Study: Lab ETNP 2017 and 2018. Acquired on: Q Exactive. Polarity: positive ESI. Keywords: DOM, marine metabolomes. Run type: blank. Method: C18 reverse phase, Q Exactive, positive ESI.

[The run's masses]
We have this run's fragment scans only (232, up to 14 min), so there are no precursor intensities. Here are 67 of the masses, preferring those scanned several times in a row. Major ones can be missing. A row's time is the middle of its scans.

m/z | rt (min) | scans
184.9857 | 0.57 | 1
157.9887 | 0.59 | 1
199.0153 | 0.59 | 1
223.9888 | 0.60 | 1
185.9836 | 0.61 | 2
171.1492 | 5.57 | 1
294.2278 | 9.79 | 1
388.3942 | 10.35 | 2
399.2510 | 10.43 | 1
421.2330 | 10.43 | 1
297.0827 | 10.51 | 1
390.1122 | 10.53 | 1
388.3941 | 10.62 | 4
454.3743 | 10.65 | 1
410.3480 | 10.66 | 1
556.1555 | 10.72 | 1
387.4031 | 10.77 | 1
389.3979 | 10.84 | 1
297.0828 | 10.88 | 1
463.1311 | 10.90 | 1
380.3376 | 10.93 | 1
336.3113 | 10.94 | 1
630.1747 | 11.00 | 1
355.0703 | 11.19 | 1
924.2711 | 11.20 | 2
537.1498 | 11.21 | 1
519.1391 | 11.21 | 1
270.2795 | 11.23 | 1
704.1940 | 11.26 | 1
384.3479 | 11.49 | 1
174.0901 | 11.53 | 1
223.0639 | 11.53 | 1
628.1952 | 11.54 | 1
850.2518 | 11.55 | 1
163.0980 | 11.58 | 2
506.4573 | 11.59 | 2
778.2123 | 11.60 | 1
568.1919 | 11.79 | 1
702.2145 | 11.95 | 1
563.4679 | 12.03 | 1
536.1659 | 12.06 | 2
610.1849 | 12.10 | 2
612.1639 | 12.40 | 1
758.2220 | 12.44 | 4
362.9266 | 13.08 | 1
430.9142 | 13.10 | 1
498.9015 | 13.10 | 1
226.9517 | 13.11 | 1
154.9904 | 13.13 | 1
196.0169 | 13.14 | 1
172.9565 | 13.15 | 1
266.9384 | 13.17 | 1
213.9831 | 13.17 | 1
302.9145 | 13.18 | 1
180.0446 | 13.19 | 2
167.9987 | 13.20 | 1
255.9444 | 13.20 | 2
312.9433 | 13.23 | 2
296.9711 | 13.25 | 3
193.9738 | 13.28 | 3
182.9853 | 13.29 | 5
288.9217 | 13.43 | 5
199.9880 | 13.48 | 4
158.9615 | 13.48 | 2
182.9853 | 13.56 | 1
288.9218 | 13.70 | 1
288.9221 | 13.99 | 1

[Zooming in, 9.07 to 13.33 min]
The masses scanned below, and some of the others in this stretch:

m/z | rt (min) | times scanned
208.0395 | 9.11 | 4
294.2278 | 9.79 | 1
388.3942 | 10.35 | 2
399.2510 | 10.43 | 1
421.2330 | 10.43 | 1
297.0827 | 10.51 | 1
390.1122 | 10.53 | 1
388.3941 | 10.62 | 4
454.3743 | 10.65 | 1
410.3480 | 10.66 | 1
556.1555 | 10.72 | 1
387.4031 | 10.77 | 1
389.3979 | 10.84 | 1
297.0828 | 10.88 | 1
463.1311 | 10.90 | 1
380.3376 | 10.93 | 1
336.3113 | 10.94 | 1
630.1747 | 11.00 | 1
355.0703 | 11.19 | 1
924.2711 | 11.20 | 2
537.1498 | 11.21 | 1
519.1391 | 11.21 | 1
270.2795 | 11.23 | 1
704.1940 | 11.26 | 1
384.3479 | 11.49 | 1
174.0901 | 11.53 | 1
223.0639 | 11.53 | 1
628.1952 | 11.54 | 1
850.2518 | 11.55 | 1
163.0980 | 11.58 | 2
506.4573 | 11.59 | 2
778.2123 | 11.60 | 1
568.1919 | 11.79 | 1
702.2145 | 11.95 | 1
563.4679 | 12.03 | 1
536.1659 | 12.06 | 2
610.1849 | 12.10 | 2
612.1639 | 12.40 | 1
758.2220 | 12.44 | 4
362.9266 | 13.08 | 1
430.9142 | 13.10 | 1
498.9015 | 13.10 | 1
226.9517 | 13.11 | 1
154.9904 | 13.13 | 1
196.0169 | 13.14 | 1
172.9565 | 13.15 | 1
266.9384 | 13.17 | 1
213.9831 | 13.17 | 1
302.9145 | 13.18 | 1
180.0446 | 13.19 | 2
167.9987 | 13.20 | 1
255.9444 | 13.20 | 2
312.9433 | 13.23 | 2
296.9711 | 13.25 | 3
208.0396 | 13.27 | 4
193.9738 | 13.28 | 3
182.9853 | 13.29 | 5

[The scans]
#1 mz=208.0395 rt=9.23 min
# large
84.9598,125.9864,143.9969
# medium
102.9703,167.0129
Reads as calcium adduct ion (CaC7H10N3O2+). Confidence 0.80.

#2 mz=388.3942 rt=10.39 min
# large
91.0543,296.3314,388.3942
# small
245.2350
[M]+ of C27H50N; a weak lead is N-Benzyldimethylstearyl ammonium, CCCCCCCCCCCCCCCCCC[N+](C)(C)Cc1ccccc1 or something close to it. Confidence 0.58. Class: Benzene and substituted derivatives.
Peak assignments:
  91.0543 C7H7+
  296.3314 C20H42N+ (loss of C7H8)
  388.3942 C27H50N+ precursor

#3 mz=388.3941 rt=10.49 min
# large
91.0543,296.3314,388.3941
N-Benzyldimethylstearyl ammonium, CCCCCCCCCCCCCCCCCC[N+](C)(C)Cc1ccccc1 or a close isomer (C27H50N, [M]+). Confidence 0.96. Class: Benzene and substituted derivatives.
Peak assignments:
  91.0543 C7H7+
  296.3314 C20H42N+ (loss of C7H8)
  388.3941 C27H50N+ precursor

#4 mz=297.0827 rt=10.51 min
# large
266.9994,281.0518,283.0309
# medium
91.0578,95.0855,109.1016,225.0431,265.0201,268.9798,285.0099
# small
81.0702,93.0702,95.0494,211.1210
Reads as iron adduct ion (FeC10H25O4S+). Confidence 0.68.

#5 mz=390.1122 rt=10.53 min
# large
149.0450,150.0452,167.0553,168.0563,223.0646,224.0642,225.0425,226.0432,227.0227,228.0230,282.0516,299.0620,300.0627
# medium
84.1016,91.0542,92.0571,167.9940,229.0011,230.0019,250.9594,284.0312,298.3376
Reads as siloxane background ion. Confidence 0.95.

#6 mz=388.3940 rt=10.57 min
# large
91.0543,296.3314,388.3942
N-Benzyldimethylstearyl ammonium, CCCCCCCCCCCCCCCCCC[N+](C)(C)Cc1ccccc1 or a close isomer (C27H50N, [M]+). Confidence 0.96. Class: Benzene and substituted derivatives.
Peak assignments:
  91.0543 C7H7+
  296.3314 C20H42N+ (loss of C7H8)
  388.3942 C27H50N+ precursor

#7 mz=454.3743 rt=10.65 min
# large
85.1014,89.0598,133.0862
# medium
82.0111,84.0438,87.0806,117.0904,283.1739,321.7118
[M+NH4]+ of C23H48O7; a weak lead is CCCCCCCCCCCOCCOCCOCCOCCOCCOCCO or something close to it. Confidence 0.63. Class: Organooxygen compounds.
Peak assignments:
  85.1014 C6H13+
  87.0806 C5H11O+
  89.0598 C4H9O2+
  117.0904 C6H13O2+
  133.0862 C6H13O3+

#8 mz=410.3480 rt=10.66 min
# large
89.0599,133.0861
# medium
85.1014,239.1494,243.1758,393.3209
[M+NH4]+ of C21H44O6; a weak lead is 2-[2-[2-[2-(2-undecoxyethoxy)ethoxy]ethoxy]ethoxy]ethanol, CCCCCCCCCCCOCCOCCOCCOCCOCCO or something close to it. Confidence 0.65. Class: Organooxygen compounds.
Peak assignments:
  85.1014 C6H13+
  239.1494 C10H23O6+ (loss of C11H25N)
  393.3209 C21H45O6+ (loss of NH3)

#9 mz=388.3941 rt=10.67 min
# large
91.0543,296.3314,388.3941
N-Benzyldimethylstearyl ammonium, CCCCCCCCCCCCCCCCCC[N+](C)(C)Cc1ccccc1 or a close isomer (C27H50N, [M]+). Confidence 0.96. Class: Benzene and substituted derivatives.
Peak assignments:
  91.0543 C7H7+
  296.3314 C20H42N+ (loss of C7H8)
  388.3941 C27H50N+ precursor

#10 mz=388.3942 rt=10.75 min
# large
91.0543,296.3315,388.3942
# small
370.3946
[M]+ of C27H50N; a weak lead is N-Benzyldimethylstearyl ammonium, CCCCCCCCCCCCCCCCCC[N+](C)(C)Cc1ccccc1 or something close to it. Confidence 0.58. Class: Benzene and substituted derivatives.
Peak assignments:
  91.0543 C7H7+
  296.3315 C20H42N+ (loss of C7H8)
  388.3942 C27H50N+ precursor

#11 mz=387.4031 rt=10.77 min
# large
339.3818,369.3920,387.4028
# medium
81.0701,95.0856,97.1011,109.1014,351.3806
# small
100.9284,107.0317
Composition C24H52NO2+; not identified further. The selected precursor is its M+1 isotope peak.

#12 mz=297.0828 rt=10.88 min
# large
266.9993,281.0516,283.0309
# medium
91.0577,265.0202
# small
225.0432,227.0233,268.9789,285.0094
Reads as iron adduct ion (FeC10H25O4S+). Confidence 0.68.

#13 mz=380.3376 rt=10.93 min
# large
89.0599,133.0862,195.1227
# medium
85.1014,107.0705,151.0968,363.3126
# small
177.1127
[M+NH4]+ of C20H42O5; probably 3,6,9,12-Tetraoxatetracosan-1-ol, CCCCCCCCCCCCOCCOCCOCCOCCO or a near isomer. Confidence 0.83. Class: Organooxygen compounds.
Peak assignments:
  85.1014 C6H13+
  107.0705 C4H11O3+
  151.0968 C6H15O4+
  195.1227 C8H19O5+ (loss of C12H27N)

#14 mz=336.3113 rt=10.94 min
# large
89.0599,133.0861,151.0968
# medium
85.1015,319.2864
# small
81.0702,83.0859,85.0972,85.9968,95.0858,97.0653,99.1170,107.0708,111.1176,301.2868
[M+NH4]+ of C18H38O4; probably Triethylene Glycol Monododecyl Ether, CCCCCCCCCCCCOCCOCCOCCO or a near isomer. Confidence 0.71. Class: Organooxygen compounds.
Peak assignments:
  85.1015 C6H13+
  151.0968 C6H15O4+ (loss of C12H27N)

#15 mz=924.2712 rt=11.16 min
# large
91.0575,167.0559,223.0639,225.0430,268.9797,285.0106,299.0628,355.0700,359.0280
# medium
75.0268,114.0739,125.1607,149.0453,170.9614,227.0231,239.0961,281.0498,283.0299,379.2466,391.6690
Reads as siloxane background ion. Confidence 0.95.

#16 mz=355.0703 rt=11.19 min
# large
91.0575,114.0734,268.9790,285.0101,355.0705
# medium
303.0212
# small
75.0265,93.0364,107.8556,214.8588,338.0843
Reads as siloxane background ion. Confidence 0.95.

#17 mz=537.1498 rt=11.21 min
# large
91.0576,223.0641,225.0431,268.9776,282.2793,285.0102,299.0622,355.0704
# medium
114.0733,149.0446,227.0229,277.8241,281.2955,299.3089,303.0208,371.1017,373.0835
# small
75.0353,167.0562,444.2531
Reads as siloxane background ion. Confidence 0.95.

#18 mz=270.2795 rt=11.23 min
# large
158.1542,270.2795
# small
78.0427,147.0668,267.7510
Ion C17H36NO+, likely [M+H]+ of C17H35NO; structure open. Confidence 0.74.
Peak assignments:
  158.1542 C9H20NO+ (loss of C8H16)
  270.2795 C17H36NO+ precursor

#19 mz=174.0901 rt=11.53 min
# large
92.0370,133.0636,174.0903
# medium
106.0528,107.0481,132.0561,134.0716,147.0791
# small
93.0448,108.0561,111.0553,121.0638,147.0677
Precursor loses HCN to 147.0791. No formula scored well. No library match.

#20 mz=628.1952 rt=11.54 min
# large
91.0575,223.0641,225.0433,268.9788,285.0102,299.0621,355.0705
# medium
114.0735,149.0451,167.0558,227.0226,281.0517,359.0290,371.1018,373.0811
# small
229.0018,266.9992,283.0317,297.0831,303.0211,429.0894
Reads as siloxane background ion. Confidence 0.95.

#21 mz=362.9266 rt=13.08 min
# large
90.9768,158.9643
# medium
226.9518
Reads as salt cluster ion. Confidence 0.94.

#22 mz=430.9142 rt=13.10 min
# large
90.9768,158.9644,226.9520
Reads as salt cluster ion. Confidence 0.84.

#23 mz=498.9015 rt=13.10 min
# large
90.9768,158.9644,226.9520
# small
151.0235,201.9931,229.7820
Reads as salt cluster ion. Confidence 0.96.

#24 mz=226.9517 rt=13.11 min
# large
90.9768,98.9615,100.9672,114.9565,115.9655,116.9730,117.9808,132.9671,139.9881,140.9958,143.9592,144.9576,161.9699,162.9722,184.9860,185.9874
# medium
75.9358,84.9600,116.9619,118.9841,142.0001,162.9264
Reads as salt cluster ion. Confidence 0.80.

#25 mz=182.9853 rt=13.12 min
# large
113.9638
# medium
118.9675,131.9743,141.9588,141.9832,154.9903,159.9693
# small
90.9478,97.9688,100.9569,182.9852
Reads as inorganic or metal-containing ion. Confidence 0.80.

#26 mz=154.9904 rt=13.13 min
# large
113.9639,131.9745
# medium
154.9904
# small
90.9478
Reads as iron adduct ion (FeC4H7N2O+). Confidence 0.86.

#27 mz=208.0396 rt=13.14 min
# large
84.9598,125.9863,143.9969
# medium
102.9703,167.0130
Reads as calcium adduct ion (CaC7H10N3O2+). Confidence 0.80.

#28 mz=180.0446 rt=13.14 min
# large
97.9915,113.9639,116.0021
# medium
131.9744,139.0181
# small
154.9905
Reads as calcium adduct ion (CaC6H10N3O+). Confidence 0.79.

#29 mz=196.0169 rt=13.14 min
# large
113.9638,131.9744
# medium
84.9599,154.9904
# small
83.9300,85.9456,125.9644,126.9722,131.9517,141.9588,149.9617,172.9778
Reads as inorganic or metal-containing ion. Confidence 0.80.

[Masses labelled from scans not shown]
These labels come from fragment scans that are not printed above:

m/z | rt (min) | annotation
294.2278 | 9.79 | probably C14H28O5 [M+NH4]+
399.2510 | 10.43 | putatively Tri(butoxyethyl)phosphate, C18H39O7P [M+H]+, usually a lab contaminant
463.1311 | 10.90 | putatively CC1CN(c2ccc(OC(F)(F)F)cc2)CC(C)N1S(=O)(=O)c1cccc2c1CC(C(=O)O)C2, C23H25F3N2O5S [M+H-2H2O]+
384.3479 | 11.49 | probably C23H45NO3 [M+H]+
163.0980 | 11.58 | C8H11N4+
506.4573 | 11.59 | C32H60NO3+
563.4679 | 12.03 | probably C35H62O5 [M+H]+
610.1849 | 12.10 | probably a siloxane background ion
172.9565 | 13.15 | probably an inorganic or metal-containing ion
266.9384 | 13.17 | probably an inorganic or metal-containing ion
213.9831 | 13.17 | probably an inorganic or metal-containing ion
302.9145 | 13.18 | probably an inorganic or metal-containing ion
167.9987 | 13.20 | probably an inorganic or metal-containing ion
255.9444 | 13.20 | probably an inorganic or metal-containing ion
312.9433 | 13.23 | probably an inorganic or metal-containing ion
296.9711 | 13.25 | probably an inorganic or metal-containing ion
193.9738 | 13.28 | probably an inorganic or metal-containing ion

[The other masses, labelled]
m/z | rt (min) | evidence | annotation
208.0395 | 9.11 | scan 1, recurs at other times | probably a calcium adduct ion (perhaps background, or a peak's tail)
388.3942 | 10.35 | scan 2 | tentatively N-Benzyldimethylstearyl ammonium or an isomer, C27H50N [M]+, usually a lab contaminant
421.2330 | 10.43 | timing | probably [M+Na]+ of the molecule that gives 399.2510 (putatively Tri(butoxyethyl)phosphate), usually a lab contaminant
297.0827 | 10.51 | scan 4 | probably an iron adduct ion
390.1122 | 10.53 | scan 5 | probably a siloxane background ion
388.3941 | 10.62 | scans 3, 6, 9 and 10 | N-Benzyldimethylstearyl ammonium or an isomer, C27H50N [M]+, usually a lab contaminant
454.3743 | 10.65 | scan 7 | tentatively CCCCCCCCCCCOCCOCCOCCOCCOCCOCCO or an isomer, C23H48O7 [M+NH4]+, usually a lab contaminant
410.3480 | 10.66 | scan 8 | tentatively 2-[2-[2-[2-(2-undecoxyethoxy)ethoxy]ethoxy]ethoxy]ethanol or an isomer, C21H44O6 [M+NH4]+, usually a lab contaminant
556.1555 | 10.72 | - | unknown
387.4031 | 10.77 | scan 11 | perhaps an isotope peak of C24H52NO2+
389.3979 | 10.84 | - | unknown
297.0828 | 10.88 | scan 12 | probably an iron adduct ion
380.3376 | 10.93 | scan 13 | likely 3,6,9,12-Tetraoxatetracosan-1-ol or an isomer, C20H42O5 [M+NH4]+, usually a lab contaminant
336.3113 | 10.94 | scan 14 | likely Triethylene Glycol Monododecyl Ether or an isomer, C18H38O4 [M+NH4]+, usually a lab contaminant
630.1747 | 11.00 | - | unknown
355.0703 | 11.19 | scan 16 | probably a siloxane background ion
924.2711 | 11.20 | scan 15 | probably a siloxane background ion
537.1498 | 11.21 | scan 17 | probably a siloxane background ion
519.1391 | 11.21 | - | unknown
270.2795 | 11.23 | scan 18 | probably C17H35NO [M+H]+
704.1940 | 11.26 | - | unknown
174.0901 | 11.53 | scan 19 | unknown
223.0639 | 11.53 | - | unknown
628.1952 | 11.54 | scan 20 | probably a siloxane background ion
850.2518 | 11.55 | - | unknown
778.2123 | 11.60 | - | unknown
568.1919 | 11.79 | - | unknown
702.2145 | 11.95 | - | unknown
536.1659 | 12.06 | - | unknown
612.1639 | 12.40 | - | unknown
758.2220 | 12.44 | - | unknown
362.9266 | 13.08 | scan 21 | probably a salt cluster ion
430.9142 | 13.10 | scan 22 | probably a salt cluster ion
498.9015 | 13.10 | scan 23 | probably a salt cluster ion
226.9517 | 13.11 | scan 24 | probably a salt cluster ion
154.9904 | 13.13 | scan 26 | probably an iron adduct ion
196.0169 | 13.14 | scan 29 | probably an inorganic or metal-containing ion
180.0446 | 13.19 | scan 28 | probably a calcium adduct ion
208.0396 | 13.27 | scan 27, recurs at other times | probably a calcium adduct ion (perhaps background, or a peak's tail)
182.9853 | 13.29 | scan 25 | probably an inorganic or metal-containing ion

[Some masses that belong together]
- At 10.43 min, 2 masses probably come from one molecule, putatively Tri(butoxyethyl)phosphate (C18H39O7P), usually a lab contaminant: 399.2510 [M+H]+ and 421.2330 [M+Na]+.